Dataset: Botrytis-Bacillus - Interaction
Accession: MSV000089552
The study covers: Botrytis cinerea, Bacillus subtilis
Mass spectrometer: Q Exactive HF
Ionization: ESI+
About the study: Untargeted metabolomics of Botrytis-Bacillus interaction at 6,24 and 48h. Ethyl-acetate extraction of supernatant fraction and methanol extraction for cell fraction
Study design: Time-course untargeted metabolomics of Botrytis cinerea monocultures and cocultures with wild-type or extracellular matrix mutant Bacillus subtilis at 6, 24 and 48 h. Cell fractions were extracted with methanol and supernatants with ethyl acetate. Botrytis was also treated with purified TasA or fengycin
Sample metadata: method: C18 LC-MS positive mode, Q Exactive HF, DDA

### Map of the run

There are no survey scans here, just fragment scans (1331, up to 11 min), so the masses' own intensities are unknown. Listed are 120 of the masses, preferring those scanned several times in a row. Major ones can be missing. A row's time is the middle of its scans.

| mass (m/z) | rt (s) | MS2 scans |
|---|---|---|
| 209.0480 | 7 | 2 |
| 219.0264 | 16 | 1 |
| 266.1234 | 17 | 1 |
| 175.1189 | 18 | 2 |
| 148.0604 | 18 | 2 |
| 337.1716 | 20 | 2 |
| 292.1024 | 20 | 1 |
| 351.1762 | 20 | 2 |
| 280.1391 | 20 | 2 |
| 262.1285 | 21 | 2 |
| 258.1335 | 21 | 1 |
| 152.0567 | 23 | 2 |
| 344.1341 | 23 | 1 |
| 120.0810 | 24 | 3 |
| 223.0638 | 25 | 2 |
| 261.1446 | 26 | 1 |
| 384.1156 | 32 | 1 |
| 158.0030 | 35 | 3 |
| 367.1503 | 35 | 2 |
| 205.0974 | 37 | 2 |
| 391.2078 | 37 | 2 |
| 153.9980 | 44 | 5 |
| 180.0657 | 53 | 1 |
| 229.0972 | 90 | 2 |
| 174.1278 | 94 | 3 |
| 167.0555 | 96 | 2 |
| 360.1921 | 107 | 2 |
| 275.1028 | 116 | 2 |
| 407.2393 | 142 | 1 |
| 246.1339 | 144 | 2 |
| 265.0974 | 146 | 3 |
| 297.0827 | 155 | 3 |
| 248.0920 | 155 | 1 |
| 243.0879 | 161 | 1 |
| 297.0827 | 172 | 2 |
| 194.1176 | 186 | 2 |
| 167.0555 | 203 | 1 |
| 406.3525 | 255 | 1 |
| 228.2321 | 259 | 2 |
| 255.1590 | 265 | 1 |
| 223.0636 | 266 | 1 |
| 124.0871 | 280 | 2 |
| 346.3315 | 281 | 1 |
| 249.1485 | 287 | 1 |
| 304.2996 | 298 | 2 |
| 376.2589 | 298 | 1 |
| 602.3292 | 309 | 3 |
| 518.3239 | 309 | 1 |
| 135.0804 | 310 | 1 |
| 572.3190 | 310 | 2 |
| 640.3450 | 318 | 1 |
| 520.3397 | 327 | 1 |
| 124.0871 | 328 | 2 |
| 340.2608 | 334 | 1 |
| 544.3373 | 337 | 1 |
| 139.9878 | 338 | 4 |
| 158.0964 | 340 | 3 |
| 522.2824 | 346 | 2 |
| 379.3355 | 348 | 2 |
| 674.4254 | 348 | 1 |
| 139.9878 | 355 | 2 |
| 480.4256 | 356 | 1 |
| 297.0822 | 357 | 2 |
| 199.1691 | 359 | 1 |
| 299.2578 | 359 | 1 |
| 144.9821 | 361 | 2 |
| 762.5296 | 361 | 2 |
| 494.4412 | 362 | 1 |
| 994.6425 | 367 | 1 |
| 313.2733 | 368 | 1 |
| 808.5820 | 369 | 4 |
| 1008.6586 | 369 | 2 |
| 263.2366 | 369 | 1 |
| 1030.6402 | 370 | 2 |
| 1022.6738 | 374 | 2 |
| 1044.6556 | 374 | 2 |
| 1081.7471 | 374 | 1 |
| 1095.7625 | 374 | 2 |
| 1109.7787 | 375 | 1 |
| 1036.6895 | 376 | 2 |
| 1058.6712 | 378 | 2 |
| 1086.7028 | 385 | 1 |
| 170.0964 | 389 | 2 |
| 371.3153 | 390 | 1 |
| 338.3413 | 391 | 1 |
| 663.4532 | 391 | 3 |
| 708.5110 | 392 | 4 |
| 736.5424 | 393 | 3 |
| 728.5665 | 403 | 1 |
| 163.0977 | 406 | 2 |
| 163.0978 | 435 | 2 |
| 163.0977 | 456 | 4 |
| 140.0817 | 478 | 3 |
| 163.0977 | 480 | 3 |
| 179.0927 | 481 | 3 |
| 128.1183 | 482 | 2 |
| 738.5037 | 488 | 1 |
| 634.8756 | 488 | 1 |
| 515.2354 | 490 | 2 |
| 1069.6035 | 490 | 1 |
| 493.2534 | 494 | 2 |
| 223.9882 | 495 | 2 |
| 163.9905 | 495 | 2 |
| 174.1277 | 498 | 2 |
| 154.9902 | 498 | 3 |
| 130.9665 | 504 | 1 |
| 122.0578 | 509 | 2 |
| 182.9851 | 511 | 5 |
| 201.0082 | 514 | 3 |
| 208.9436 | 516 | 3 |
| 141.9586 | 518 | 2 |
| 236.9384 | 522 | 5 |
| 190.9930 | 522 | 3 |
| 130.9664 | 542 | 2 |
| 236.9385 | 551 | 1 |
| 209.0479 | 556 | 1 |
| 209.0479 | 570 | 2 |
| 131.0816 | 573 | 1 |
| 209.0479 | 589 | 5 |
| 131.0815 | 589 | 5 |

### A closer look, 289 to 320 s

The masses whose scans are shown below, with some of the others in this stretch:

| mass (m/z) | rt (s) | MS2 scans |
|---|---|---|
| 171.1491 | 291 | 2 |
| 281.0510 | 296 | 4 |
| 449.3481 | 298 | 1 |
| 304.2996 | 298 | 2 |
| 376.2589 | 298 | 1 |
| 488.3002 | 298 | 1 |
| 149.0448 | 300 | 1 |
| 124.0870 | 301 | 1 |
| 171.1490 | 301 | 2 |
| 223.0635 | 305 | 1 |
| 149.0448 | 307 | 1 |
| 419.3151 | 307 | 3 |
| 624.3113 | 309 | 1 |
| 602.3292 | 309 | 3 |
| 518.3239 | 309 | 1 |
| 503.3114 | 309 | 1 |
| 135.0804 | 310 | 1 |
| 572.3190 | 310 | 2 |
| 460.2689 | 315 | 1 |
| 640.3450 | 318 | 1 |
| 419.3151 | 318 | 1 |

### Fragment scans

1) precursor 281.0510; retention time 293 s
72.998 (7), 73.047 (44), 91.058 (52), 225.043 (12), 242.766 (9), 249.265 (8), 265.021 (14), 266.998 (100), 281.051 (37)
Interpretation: Reads as siloxane background ion. (p = 0.95)

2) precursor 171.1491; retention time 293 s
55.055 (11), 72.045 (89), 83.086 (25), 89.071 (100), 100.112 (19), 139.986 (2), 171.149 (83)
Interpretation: Fragment formulas: 100.112 C6H14N+, 89.071 C3H9N2O+, 83.086 C6H11+, 72.045 C3H6NO+. C9H19N2O+; most likely C9H18N2O as [M+H]+. No structure assigned. (p = 0.90).
Chance of each structure for C9H18N2O [M+H]+:
  3-Cyclohexyl-1,1-dimethylurea, CN(C)C(=O)NC1CCCCC1 (0.28)
  other (0.72)

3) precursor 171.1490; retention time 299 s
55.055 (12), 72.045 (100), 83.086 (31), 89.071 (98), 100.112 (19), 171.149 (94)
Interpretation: Peaks explained: 100.112 C6H14N+, 89.071 C3H9N2O+, 83.086 C6H11+, 72.045 C3H6NO+. C9H19N2O+; most likely C9H18N2O as [M+H]+. No structure assigned. (p = 0.90).
Chance of each structure for C9H18N2O [M+H]+:
  3-Cyclohexyl-1,1-dimethylurea, CN(C)C(=O)NC1CCCCC1 (0.28)
  other (0.72)

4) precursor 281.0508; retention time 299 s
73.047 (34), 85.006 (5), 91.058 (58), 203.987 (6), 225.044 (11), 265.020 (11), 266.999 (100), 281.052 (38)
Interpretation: Reads as siloxane background ion. (p = 0.95)

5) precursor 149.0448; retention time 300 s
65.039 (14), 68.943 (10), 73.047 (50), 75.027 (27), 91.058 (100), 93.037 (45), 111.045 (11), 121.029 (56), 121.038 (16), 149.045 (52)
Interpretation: Low-mass fragments fit 111.045 C6H7O2+.

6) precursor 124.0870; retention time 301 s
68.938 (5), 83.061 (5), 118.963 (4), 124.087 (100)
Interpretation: Ion formula C6H10N3+; adduct and structure open.

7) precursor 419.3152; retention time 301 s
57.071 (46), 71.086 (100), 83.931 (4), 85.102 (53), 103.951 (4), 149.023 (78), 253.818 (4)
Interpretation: Assigned product ions: 149.023 C8H5O3+, 85.102 C6H13+, 71.086 C5H11+, 57.071 C4H9+. C26H43O4+; most likely C26H42O4 as [M+H]+. No structure assigned. (p = 0.98) Class: Benzene and substituted derivatives.

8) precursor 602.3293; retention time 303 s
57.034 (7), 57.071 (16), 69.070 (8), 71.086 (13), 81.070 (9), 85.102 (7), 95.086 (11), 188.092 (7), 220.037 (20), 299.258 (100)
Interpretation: Low-mass fragments fit 95.086 C7H11+, 85.102 C6H13+, 81.070 C6H9+, 71.086 C5H11+, 69.070 C5H9+.

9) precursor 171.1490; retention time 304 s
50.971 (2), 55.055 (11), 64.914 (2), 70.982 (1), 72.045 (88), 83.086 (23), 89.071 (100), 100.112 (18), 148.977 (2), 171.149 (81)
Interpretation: Fragments: 100.112 C6H14N+, 89.071 C3H9N2O+, 83.086 C6H11+, 72.045 C3H6NO+. C9H19N2O+; most likely C9H18N2O as [M+H]+. No structure assigned. (p = 0.90).
Chance of each structure for C9H18N2O [M+H]+:
  3-Cyclohexyl-1,1-dimethylurea, CN(C)C(=O)NC1CCCCC1 (0.28)
  other (0.72)

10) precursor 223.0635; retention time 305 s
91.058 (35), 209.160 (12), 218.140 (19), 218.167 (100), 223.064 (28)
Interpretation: Reads as metal adduct ion. A better scan would help confirm this. (p = 0.82)

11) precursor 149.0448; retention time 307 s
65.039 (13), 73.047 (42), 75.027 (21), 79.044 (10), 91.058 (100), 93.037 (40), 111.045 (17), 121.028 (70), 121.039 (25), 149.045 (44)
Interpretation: No annotation.

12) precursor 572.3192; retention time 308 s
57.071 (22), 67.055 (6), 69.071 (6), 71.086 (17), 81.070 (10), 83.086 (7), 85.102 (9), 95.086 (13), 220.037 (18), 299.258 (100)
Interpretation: Low-mass fragments fit 95.086 C7H11+, 85.102 C6H13+, 83.086 C6H11+, 81.070 C6H9+, 67.055 C5H7+.

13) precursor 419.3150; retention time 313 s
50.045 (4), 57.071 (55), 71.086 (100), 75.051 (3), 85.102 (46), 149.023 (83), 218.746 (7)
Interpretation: Peaks explained: 149.023 C8H5O3+, 85.102 C6H13+, 71.086 C5H11+, 57.071 C4H9+. C26H43O4+; most likely C26H42O4 as [M+H]+. No structure assigned. (p = 0.98) Class: Benzene and substituted derivatives.

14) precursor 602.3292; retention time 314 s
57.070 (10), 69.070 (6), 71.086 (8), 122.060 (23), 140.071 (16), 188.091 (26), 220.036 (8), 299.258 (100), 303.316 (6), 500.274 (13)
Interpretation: Low-mass fragments fit 140.071 C7H10NO2+, 122.060 C7H8NO+, 71.086 C5H11+, 69.070 C5H9+, 57.070 C4H9+.

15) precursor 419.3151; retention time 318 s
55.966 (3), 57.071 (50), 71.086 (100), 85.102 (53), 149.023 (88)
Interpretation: C26H43O4+; most likely C26H42O4 as [M+H]+. No structure assigned. (p = 0.98)

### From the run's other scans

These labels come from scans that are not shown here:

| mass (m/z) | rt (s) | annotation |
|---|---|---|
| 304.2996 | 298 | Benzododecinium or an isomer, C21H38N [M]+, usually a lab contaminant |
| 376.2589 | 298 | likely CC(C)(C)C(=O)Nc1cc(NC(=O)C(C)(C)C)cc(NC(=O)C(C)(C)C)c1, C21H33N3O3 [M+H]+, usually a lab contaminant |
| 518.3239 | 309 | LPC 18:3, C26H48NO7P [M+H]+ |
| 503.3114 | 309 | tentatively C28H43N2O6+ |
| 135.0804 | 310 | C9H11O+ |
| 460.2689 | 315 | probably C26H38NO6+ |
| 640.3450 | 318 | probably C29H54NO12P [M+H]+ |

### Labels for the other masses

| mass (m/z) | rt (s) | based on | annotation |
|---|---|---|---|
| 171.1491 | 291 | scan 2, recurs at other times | probably C9H18N2O [M+H]+ (perhaps background, or a peak's tail) |
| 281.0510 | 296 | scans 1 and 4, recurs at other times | probably a siloxane background ion (perhaps background, or a peak's tail) |
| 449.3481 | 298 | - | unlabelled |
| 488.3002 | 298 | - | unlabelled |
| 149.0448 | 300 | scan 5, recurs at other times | unlabelled (perhaps background, or a peak's tail) |
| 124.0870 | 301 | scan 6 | probably C6H10N3+ |
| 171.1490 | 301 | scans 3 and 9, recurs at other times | probably C9H18N2O [M+H]+ (perhaps background, or a peak's tail) |
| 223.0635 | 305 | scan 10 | probably a metal adduct ion |
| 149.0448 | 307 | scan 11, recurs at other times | unlabelled (perhaps background, or a peak's tail) |
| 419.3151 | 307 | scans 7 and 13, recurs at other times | probably C26H42O4 [M+H]+ (perhaps background, or a peak's tail) |
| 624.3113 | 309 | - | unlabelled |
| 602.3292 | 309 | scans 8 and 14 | unlabelled |
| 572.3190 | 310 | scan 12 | unlabelled |
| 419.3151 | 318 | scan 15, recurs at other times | probably C26H42O4 [M+H]+ (perhaps background, or a peak's tail) |